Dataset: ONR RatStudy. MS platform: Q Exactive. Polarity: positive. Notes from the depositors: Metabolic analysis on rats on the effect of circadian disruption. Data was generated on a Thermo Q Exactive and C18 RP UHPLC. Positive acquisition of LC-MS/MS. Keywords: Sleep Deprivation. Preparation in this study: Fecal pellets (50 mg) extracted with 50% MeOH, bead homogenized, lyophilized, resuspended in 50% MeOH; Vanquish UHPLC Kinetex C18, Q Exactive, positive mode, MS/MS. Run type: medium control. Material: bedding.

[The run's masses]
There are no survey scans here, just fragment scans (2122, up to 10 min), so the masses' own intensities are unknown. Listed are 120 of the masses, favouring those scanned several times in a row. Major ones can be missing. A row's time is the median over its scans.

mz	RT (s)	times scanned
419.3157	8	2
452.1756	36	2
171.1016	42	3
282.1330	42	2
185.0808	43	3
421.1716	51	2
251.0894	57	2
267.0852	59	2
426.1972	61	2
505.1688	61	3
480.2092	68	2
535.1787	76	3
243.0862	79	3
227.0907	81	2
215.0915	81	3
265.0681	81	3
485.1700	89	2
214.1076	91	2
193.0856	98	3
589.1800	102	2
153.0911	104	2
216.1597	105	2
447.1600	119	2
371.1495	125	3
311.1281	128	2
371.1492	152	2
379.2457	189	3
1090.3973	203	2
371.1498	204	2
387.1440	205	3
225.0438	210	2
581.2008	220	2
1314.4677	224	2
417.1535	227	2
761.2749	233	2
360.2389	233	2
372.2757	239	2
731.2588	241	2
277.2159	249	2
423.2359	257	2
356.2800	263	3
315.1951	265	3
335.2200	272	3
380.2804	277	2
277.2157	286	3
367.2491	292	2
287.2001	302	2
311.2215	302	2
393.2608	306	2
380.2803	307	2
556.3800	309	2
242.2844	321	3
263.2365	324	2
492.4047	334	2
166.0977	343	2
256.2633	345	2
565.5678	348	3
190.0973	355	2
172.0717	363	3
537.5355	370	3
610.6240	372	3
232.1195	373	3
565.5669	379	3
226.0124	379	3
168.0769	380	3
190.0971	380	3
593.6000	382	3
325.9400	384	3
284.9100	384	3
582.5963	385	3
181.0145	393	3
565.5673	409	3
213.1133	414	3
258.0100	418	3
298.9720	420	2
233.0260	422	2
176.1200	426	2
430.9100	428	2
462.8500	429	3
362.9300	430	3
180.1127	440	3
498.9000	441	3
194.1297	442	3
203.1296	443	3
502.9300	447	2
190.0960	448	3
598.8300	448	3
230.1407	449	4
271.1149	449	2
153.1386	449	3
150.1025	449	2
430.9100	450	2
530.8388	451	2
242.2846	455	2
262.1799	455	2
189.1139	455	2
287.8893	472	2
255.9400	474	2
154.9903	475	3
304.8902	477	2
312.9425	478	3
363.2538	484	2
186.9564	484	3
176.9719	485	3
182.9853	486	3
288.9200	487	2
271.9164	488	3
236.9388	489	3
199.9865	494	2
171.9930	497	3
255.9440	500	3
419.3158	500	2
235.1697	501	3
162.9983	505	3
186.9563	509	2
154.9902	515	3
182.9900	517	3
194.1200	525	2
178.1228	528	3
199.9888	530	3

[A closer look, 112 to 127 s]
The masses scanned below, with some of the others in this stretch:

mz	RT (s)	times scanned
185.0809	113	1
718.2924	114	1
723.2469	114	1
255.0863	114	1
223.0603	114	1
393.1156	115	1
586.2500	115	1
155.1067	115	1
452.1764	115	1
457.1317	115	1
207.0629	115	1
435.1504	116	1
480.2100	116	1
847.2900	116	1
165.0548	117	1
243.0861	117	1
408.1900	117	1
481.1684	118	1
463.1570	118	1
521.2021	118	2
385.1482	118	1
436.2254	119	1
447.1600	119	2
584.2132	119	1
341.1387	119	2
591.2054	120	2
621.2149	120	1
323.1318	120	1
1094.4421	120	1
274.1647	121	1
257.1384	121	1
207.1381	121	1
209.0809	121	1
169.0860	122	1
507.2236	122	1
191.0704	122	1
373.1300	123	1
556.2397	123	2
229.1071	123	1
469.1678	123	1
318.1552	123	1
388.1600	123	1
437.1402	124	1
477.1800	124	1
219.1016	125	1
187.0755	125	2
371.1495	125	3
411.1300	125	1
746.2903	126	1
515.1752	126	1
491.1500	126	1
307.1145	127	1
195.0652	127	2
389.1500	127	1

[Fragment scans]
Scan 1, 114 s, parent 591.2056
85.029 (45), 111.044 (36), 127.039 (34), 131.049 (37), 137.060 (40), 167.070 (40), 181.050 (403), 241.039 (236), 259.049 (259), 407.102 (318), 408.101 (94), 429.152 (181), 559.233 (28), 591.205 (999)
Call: [M+H]+ of C28H29F3N4O7; best candidate, uncertain: O=C(NC1CCN(C2CCC(C(F)(F)F)CC2)CC1)c1cc(-c2c(O)cc(O)cc2Oc2ccc([N+](=O)[O-])cc2)on1. This scan alone may not settle the call. (p = 0.60).
Structure candidates for C28H29F3N4O7 [M+H]+, most likely first: O=C(NC1CCN(C2CCC(C(F)(F)F)CC2)CC1)c1cc(-c2c(O)cc(O)cc2Oc2ccc([N+](=O)[O-])cc2)on1 60%; other 40%
Annotated peaks: 591.205 precursor; 407.102 C17H16FN4O7+; 181.050 C9H9O4+; 167.070 C9H11O3+; 131.049 C9H7O+; 111.044 C6H7O2+; 85.029 C4H5O2+

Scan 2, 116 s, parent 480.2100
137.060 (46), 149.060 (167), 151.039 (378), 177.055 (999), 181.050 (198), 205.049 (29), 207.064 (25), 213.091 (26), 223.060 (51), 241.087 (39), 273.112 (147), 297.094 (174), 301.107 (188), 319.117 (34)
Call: Likely formula C20H30O12 ([M+NH4]+, ion C20H34NO12+). (p = 0.82).
Annotated peaks: 301.107 C17H17O5+; 223.060 C11H11O5+; 181.050 C9H9O4+; 177.055 C10H9O3+; 151.039 C8H7O3+; 149.060 C9H9O2+; 137.060 C8H9O2+

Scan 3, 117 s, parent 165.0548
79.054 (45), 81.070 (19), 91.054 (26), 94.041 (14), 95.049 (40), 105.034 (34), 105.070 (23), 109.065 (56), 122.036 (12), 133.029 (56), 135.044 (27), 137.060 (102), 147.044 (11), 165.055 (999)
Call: Ion formula C9H9O3+; adduct and structure open. May be an in-source fragment. (p = 1.00).
Annotated peaks: 165.055 precursor; 147.044 C9H7O2+ (loss of H2O); 137.060 C8H9O2+ (loss of CO); 135.044 C8H7O2+ (loss of CH2O); 133.029 C8H5O2+ (loss of CH4O); 122.036 C7H6O2+•; 109.065 C7H9O+ (loss of C2O2); 105.034 C7H5O+ (loss of C2H4O2); 95.049 C6H7O+ (loss of C3H2O2); 94.041 C6H6O+•; 91.054 C7H7+ (loss of C2H2O3); 81.070 C6H9+ (loss of C3O3); 79.054 C6H7+ (loss of C3H2O3)

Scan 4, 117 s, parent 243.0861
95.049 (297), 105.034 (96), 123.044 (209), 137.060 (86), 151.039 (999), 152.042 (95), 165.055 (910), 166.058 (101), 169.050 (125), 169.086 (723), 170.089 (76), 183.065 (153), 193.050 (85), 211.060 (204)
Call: Likely formula C11H14O6 ([M+H]+, ion C11H15O6+). (p = 0.98).
Annotated peaks: 211.060 C10H11O5+ (loss of CH4O); 193.050 C10H9O4+; 183.065 C9H11O4+ (loss of C2H4O2); 169.086 C9H13O3+ (loss of C2H2O3); 169.050 C8H9O4+ (loss of C3H6O2); 165.055 C9H9O3+ (loss of C2H6O3); 151.039 C8H7O3+ (loss of C3H8O3); 137.060 C8H9O2+; 123.044 C7H7O2+; 105.034 C7H5O+; 95.049 C6H7O+

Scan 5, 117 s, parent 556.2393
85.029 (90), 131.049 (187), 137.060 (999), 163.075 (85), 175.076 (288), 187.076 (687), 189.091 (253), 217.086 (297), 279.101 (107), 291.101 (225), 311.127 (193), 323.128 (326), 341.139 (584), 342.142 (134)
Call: COc1cc(C(O)C2COC(c3ccc(OC4OC(CO)C(O)C(O)C4O)c(OC)c3)C2CO)ccc1O or a close isomer (C26H34O12, [M+NH4]+). (p = 0.92).
Structure candidates for C26H34O12 [M+NH4]+, most likely first: olivil 4-O-glucopyranoside, COc1cc(CC2(O)COC(c3ccc(OC4OC(CO)C(O)C(O)C4O)c(OC)c3)C2CO)ccc1O 8%; COc1cc(C(O)C2COC(c3ccc(OC4OC(CO)C(O)C(O)C4O)c(OC)c3)C2CO)ccc1O 8%; Olivil 4'-O-glucoside, COc1cc(C2OCC(O)(Cc3ccc(OC4OC(CO)C(O)C(O)C4O)c(OC)c3)C2CO)ccc1O 6%; COc1cc2c(cc1O)CC(O)(CO)C(CO)C2c1ccc(OC2OC(CO)C(O)C(O)C2O)c(OC)c1 5%; Tanegoside (Not validated), COc1cc(C2OCC(C(OC3OC(CO)C(O)C(O)C3O)c3ccc(O)c(OC)c3)C2CO)ccc1O 4%; other 69%
Annotated peaks: 291.101 C19H15O3+; 279.101 C18H15O3+; 217.086 C13H13O3+; 189.091 C12H13O2+; 187.076 C12H11O2+; 175.076 C11H11O2+; 163.075 C10H11O2+; 137.060 C8H9O2+; 131.049 C9H7O+; 85.029 C4H5O2+

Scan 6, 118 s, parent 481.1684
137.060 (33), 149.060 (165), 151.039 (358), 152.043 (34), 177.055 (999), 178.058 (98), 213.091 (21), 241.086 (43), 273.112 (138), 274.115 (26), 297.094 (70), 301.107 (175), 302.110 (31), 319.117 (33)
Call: Likely formula C23H28O11 ([M+H]+, ion C23H29O11+). (p = 0.98).
Annotated peaks: 301.107 C17H17O5+; 273.112 C16H17O4+; 241.086 C15H13O3+; 177.055 C10H9O3+; 151.039 C8H7O3+; 149.060 C9H9O2+

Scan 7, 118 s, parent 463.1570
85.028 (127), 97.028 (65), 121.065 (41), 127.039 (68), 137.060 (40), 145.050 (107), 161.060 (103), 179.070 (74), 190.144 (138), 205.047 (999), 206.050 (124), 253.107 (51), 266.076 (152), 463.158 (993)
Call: Likely formula C21H28O10 ([M+Na]+, ion C21H28NaO10+). This scan alone may not settle the call. (p = 0.78).
Structure candidates for C21H28O10 [M+Na]+, most likely first: COc1cc(C(O)C(CO)Oc2c(OC)cc(C(O)C(O)CO)cc2OC)ccc1O 28%; other 72%
Annotated peaks: 463.158 precursor; 266.076 C11H15NaO6+•; 253.107 C13H17O5+; 205.047 C9H10NaO4+; 179.070 C10H11O3+; 161.060 C10H9O2+; 145.050 C6H9O4+; 137.060 C8H9O2+; 127.039 C6H7O3+; 121.065 C8H9O+; 97.028 C5H5O2+; 85.028 C4H5O2+

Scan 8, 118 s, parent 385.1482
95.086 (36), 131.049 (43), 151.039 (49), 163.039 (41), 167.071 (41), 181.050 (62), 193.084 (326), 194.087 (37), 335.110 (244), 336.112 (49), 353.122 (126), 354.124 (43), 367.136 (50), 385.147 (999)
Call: Precursor loses CH4O to 353.122. Low-mass fragments fit 95.086 C7H11+.

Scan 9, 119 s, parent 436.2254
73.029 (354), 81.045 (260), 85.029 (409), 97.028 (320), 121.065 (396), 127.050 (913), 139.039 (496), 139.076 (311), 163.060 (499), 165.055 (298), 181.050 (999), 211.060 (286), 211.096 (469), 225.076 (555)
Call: Low-mass fragments fit 127.050 C5H7N2O2+, 85.029 C4H5O2+, 81.045 C4H5N2+, 73.029 C3H5O2+.

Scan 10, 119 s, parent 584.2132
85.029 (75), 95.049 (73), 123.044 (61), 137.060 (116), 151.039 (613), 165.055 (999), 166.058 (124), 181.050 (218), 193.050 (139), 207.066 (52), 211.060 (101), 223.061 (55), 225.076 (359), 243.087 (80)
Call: Low-mass fragments fit 85.029 C4H5O2+. Formula candidates: C30H34NO11+ 0.41.

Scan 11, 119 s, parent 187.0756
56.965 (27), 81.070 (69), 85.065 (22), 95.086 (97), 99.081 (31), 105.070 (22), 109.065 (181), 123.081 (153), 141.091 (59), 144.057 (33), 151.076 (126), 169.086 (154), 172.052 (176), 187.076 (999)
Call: Ion formula probably C12H11O2+.

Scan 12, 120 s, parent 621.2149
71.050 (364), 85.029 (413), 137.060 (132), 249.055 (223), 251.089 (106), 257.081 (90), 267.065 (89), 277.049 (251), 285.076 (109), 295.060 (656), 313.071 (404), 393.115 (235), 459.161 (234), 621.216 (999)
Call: Ion formula probably C28H38NaO14+. This scan alone may not settle the call. (p = 0.82).
Annotated peaks: 621.216 precursor; 459.161 C22H28NaO9+; 393.115 C17H22NaO9+; 313.071 C17H13O6+; 285.076 C16H13O5+; 267.065 C16H11O4+; 257.081 C15H13O4+; 251.089 C11H16NaO5+; 249.055 C16H9O3+; 137.060 C8H9O2+; 85.029 C4H5O2+; 71.050 C4H7O+

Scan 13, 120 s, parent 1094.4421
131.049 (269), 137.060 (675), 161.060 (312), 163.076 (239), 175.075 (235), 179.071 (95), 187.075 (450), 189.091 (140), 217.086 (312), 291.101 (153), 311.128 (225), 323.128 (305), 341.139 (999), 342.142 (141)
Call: Appears at about the same time as scan 5, and together they fit one molecule, C26H34O12, as [M+NH4]+ there and [2M+NH4]+ here. Likely COc1cc(C(O)C2COC(c3ccc(OC4OC(CO)C(O)C(O)C4O)c(OC)c3)C2CO)ccc1O or a close isomer (C26H34O12, [2M+NH4]+). This ion alone may not settle the call. (p = 0.88).
Annotated peaks: 341.139 C20H21O5+; 323.128 C20H19O4+; 311.128 C19H19O4+; 291.101 C19H15O3+; 217.086 C13H13O3+; 189.091 C12H13O2+; 187.075 C12H11O2+; 179.071 C10H11O3+; 175.075 C11H11O2+; 163.076 C10H11O2+; 161.060 C10H9O2+; 137.060 C8H9O2+; 131.049 C9H7O+

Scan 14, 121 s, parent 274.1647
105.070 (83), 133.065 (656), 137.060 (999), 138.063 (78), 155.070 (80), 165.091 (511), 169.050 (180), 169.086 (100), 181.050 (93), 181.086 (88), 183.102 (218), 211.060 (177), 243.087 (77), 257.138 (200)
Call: Tentatively 2-[4-(3-Hydroxypropyl)-2-methoxyphenoxy]-1,3-propanediol, COc1cc(CCCO)ccc1OC(CO)CO or a related isomer (C13H20O5, [M+NH4]+). (p = 0.51).
Structure candidates for C13H20O5 [M+NH4]+, most likely first: 2-[4-(3-Hydroxypropyl)-2-methoxyphenoxy]-1,3-propanediol, COc1cc(CCCO)ccc1OC(CO)CO 39%; other 61%
Annotated peaks: 257.138 C13H21O5+ (loss of NH3); 183.102 C10H15O3+ (loss of C3H9NO2); 181.086 C10H13O3+; 169.086 C9H13O3+; 165.091 C10H13O2+; 155.070 C8H11O3+; 137.060 C8H9O2+; 133.065 C9H9O+; 105.070 C8H9+

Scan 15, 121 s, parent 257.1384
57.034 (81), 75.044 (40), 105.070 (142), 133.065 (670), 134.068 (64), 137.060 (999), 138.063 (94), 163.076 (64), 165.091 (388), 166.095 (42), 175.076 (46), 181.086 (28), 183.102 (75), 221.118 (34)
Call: Comes out with scan 14, and the two masses fit one molecule, C13H20O5, as [M+NH4]+ there and [M+H]+ here. That would make the ion C13H21O5+.
Annotated peaks: 183.102 C10H15O3+ (loss of C3H6O2); 175.076 C11H11O2+; 165.091 C10H13O2+ (loss of C3H8O3); 163.076 C10H11O2+; 137.060 C8H9O2+; 133.065 C9H9O+; 105.070 C8H9+; 75.044 C3H7O2+; 57.034 C3H5O+

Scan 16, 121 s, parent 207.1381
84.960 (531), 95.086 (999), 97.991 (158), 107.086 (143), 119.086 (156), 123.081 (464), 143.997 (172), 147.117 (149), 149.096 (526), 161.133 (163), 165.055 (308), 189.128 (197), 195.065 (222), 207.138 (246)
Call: Ion formula C13H19O2+; adduct and structure open. May be an in-source fragment. (p = 0.98).
Annotated peaks: 207.138 precursor; 189.128 C13H17O+ (loss of H2O); 161.133 C12H17+ (loss of CH2O2); 149.096 C10H13O+ (loss of C3H6O); 147.117 C11H15+ (loss of C2H4O2); 123.081 C8H11O+ (loss of C5H8O); 119.086 C9H11+ (loss of C4H8O2); 107.086 C8H11+; 95.086 C7H11+

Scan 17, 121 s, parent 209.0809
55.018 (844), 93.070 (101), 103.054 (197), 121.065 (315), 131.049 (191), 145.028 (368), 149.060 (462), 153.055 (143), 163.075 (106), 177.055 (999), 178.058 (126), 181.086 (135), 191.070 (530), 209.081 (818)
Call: [M+H]+, C11H12O4, COc1cc(C=CC=O)cc(OC)c1O, Sinapaldehyde [level 2].
Annotated peaks: 209.081 precursor; 191.070 C11H11O3+ (loss of H2O); 177.055 C10H9O3+ feruloyl acylium; 153.055 C8H9O3+ (*c1cc(OC)c(O)c(OC)c1); 149.060 C9H9O2+ (loss of C2H4O2); 145.028 C9H5O2+; 131.049 C9H7O+ (loss of C2H6O3); 121.065 C8H9O+ (loss of C3H4O3); 103.054 C8H7+; 93.070 C7H9+; 55.018 C3H3O+

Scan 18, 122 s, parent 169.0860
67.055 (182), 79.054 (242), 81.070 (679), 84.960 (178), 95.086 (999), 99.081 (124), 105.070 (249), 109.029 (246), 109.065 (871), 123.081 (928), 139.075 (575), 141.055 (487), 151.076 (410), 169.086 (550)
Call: Ion formula C9H13O3+; adduct and structure open. This scan alone may not settle the call. (p = 0.98).
Annotated peaks: 169.086 precursor; 151.076 C9H11O2+ (loss of H2O); 141.055 C7H9O3+ (loss of C2H4); 139.075 C8H11O2+ (loss of CH2O); 123.081 C8H11O+ (loss of CH2O2); 109.065 C7H9O+ (loss of C2H4O2); 109.029 C6H5O2+ (loss of C3H8O); 105.070 C8H9+ (loss of CH2O2 + H2O); 99.081 C6H11O+ (loss of C3H2O2); 95.086 C7H11+ (loss of C2H2O3); 81.070 C6H9+ (loss of C3H4O3); 79.054 C6H7+ (loss of C3H6O3); 67.055 C5H7+

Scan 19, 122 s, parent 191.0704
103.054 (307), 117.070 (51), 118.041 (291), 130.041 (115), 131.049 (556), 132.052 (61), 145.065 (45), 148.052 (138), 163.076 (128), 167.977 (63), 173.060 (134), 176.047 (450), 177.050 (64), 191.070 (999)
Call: Ion formula C11H11O3+; adduct and structure open. (p = 1.00).
Annotated peaks: 191.070 precursor; 176.047 C10H8O3+•; 173.060 C11H9O2+ (loss of H2O); 163.076 C10H11O2+ (loss of CO); 148.052 C9H8O2+•; 145.065 C10H9O+ (loss of CH2O2); 131.049 C9H7O+ (loss of C2H4O2); 130.041 C9H6O+•; 118.041 C8H6O+•; 117.070 C9H9+ (loss of C2H2O3); 103.054 C8H7+ (loss of C3H4O3)

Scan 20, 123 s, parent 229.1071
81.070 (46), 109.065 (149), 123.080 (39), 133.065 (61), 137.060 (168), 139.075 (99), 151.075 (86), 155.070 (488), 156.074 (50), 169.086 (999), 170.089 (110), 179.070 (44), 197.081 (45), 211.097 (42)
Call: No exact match. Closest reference: 1-(2-hydroxy-4,6-dimethoxyphenyl)-2-methoxyethan-1-one, COCC(=O)c1c(O)cc(OC)cc1OC ([M+H]+ 227.0914), shifted by +2.0157 (+H2). 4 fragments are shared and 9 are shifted. Ion C11H17O5+, neutral C11H16O5. Treat the relationship as a lead only.
Annotated peaks: 211.097 C11H15O4+ (loss of H2O); 197.081 C10H13O4+ (loss of CH4O); 169.086 C9H13O3+ (loss of C2H4O2); 155.070 C8H11O3+ (loss of C3H6O2); 151.075 C9H11O2+ (loss of C2H6O3); 139.075 C8H11O2+ (loss of C3H6O3); 137.060 C8H9O2+ (loss of C3H8O3); 123.080 C8H11O+; 109.065 C7H9O+; 81.070 C6H9+

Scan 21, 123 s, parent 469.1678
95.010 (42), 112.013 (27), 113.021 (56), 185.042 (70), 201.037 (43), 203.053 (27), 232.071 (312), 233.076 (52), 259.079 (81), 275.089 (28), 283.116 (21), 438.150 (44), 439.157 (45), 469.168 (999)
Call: Tentatively COc1cc(C=CCO)cc(OC)c1OC(CO)COC1OC(CO)C(O)C(O)C1O or a related isomer (C20H30O11, [M+Na]+). (p = 0.63).
Annotated peaks: 469.168 precursor; 439.157 C19H28NaO10+ (loss of CH2O); 438.150 C19H27NaO10+•; 283.116 C12H20NaO6+; 275.089 C13H16NaO5+; 259.079 C9H16NaO7+; 232.071 C11H13NaO4+•; 203.053 C6H12NaO6+; 201.037 C6H10NaO6+; 185.042 C6H10NaO5+; 113.021 C3H6NaO3+; 95.010 C3H4NaO2+

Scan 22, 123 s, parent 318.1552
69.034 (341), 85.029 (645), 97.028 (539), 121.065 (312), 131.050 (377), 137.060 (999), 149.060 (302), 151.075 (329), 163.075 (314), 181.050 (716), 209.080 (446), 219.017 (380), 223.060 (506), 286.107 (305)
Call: Likely formula C14H20O7 ([M+NH4]+, ion C14H24NO7+). (p = 0.91).
Annotated peaks: 223.060 C11H11O5+; 209.080 C11H13O4+; 163.075 C10H11O2+; 151.075 C9H11O2+; 149.060 C9H9O2+; 137.060 C8H9O2+; 131.050 C9H7O+; 121.065 C8H9O+; 97.028 C5H5O2+; 85.029 C4H5O2+; 69.034 C4H5O+

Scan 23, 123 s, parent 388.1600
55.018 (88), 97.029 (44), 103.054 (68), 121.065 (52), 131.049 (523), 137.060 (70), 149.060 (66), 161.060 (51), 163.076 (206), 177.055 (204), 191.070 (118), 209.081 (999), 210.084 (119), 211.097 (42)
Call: Ion formula C17H26NO9+; adduct and structure open. (p = 0.98).
Annotated peaks: 211.097 C11H15O4+; 209.081 C11H13O4+; 191.070 C11H11O3+; 177.055 C10H9O3+; 163.076 C10H11O2+; 161.060 C10H9O2+; 149.060 C9H9O2+; 137.060 C8H9O2+; 131.049 C9H7O+; 121.065 C8H9O+; 103.054 C8H7+; 97.029 C5H5O2+; 55.018 C3H3O+

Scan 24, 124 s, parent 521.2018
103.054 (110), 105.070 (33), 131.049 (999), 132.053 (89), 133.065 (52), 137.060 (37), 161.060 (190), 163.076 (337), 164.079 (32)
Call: Ion formula C26H33O11+; adduct and structure open. (p = 1.00).
Annotated peaks: 163.076 C10H11O2+; 161.060 C10H9O2+; 133.065 C9H9O+; 131.049 C9H7O+; 103.054 C8H7+

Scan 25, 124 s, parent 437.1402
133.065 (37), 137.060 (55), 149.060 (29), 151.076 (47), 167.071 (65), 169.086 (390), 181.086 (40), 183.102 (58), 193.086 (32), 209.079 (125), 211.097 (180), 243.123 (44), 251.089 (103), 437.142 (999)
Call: Formula candidates: C19H26NaO10+ 0.24.

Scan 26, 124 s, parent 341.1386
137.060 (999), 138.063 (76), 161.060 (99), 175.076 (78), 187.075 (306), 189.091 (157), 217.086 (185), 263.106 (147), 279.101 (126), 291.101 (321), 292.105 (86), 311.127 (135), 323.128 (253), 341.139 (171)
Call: Ion formula C20H21O5+; adduct and structure open. (p = 1.00).
Annotated peaks: 341.139 precursor; 323.128 C20H19O4+ (loss of H2O); 311.127 C19H19O4+ (loss of CH2O); 291.101 C19H15O3+; 279.101 C18H15O3+ (loss of C2H6O2); 263.106 C18H15O2+ (loss of C2H6O3); 217.086 C13H13O3+; 189.091 C12H13O2+; 187.075 C12H11O2+; 175.076 C11H11O2+; 161.060 C10H9O2+; 137.060 C8H9O2+

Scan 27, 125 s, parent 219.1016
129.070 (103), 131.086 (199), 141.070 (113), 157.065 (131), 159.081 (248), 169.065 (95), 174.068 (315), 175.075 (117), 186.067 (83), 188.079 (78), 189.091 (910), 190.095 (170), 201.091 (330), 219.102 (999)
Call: Ion formula C13H15O3+; adduct and structure open. (p = 1.00).
Annotated peaks: 219.102 precursor; 201.091 C13H13O2+ (loss of H2O); 189.091 C12H13O2+ (loss of CH2O); 175.075 C11H11O2+ (loss of C2H4O); 174.068 C11H10O2+•; 169.065 C12H9O+; 159.081 C11H11O+ (loss of C2H4O2); 157.065 C11H9O+ (loss of C2H6O2); 141.070 C11H9+ (loss of C2H6O3); 131.086 C10H11+ (loss of C3H4O3); 129.070 C10H9+ (loss of C3H6O3)

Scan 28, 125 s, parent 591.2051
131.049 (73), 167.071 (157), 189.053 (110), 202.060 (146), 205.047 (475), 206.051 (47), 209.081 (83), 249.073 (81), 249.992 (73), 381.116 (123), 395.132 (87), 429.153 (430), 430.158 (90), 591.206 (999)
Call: Tentatively Citrusin B, COc1cc(C(O)C(CO)Oc2c(OC)cc(C=CCO)cc2OC)ccc1OC1OC(CO)C(O)C(O)C1O or a related isomer (C27H36O13, [M+Na]+). (p = 0.50).
Annotated peaks: 591.206 precursor; 429.153 C21H26NaO8+; 249.073 C11H14NaO5+; 209.081 C11H13O4+; 205.047 C9H10NaO4+; 202.060 C10H11NaO3+•; 189.053 C9H10NaO3+; 167.071 C9H11O3+; 131.049 C9H7O+

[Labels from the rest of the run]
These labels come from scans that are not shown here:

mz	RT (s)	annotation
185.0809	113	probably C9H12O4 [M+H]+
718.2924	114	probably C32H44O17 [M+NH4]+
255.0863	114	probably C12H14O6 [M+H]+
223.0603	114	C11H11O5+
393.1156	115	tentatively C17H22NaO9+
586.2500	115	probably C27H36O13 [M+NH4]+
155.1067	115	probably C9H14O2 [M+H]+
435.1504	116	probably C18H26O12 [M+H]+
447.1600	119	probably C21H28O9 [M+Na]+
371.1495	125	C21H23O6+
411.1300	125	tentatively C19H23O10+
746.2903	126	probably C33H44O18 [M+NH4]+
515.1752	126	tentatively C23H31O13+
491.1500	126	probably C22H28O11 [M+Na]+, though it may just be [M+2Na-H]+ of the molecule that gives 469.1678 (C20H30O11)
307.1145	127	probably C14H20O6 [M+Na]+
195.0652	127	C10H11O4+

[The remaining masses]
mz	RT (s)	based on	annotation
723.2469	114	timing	probably [M+Na]+ of the molecule that gives 718.2924 (C32H44O17)
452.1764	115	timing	probably [M+NH4]+ of the molecule that gives 435.1504 (C18H26O12)
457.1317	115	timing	probably [M+Na]+ of the molecule that gives 435.1504 (C18H26O12)
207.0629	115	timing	probably [M+Na]+ of the molecule that gives 185.0809 (C9H12O4)
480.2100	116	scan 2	probably C20H30O12 [M+NH4]+
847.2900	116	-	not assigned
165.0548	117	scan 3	C9H9O3+
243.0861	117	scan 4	probably C11H14O6 [M+H]+
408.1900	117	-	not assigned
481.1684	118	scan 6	probably C23H28O11 [M+H]+
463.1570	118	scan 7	probably C21H28O10 [M+Na]+
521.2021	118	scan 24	C26H33O11+
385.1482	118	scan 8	not assigned
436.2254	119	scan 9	not assigned
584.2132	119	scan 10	not assigned
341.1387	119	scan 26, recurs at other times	C20H21O5+ (perhaps background, or a peak's tail)
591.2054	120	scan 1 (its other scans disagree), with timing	tentatively O=C(NC1CCN(C2CCC(C(F)(F)F)CC2)CC1)c1cc(-c2c(O)cc(O)cc2Oc2ccc([N+](=O)[O-])cc2)on1, C28H29F3N4O7 [M+H]+, though it may just be [M+Na]+ of the molecule that gives 586.2500 (C27H36O13)
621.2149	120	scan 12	tentatively C28H38NaO14+
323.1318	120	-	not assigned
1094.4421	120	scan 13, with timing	probably [2M+NH4]+ of the molecule that gives 556.2397 (C26H34O12)
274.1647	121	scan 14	tentatively 2-[4-(3-Hydroxypropyl)-2-methoxyphenoxy]-1,3-propanediol or an isomer, C13H20O5 [M+NH4]+
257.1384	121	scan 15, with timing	probably [M+H]+ of the molecule that gives 274.1647 (C13H20O5)
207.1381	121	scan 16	C13H19O2+
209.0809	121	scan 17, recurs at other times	putatively Sinapaldehyde, C11H12O4 [M+H]+ (perhaps background, or a peak's tail)
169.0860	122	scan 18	probably C9H13O3+
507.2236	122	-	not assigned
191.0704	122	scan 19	C11H11O3+
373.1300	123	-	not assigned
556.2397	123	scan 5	COc1cc(C(O)C2COC(c3ccc(OC4OC(CO)C(O)C(O)C4O)c(OC)c3)C2CO)ccc1O or an isomer, C26H34O12 [M+NH4]+
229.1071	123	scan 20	probably C11H16O5 [M+H]+
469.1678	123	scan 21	tentatively COc1cc(C=CCO)cc(OC)c1OC(CO)COC1OC(CO)C(O)C(O)C1O or an isomer, C20H30O11 [M+Na]+
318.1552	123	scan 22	probably C14H20O7 [M+NH4]+
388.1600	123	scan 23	C17H26NO9+
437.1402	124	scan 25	not assigned
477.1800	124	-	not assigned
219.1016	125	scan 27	C13H15O3+
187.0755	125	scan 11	tentatively C12H11O2+
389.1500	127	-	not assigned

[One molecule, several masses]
- At 113 s, 2 masses probably come from one molecule, C9H12O4: 185.0809 [M+H]+ and 207.0629 [M+Na]+.
- At 114 s, 2 masses probably come from one molecule, C32H44O17: 718.2924 [M+NH4]+ and 723.2469 [M+Na]+.
- At 116 s, 3 masses probably come from one molecule, C18H26O12: 435.1504 [M+H]+, 457.1317 [M+Na]+ and 452.1764 [M+NH4]+.
- At 121 s, 2 masses probably come from one molecule, tentatively 2-[4-(3-Hydroxypropyl)-2-methoxyphenoxy]-1,3-propanediol or an isomer (C13H20O5): 274.1647 [M+NH4]+ and 257.1384 [M+H]+.
- At 123 s, 2 masses probably come from one molecule, COc1cc(C(O)C2COC(c3ccc(OC4OC(CO)C(O)C(O)C4O)c(OC)c3)C2CO)ccc1O or an isomer (C26H34O12): 556.2397 [M+NH4]+ and 1094.4421 [2M+NH4]+.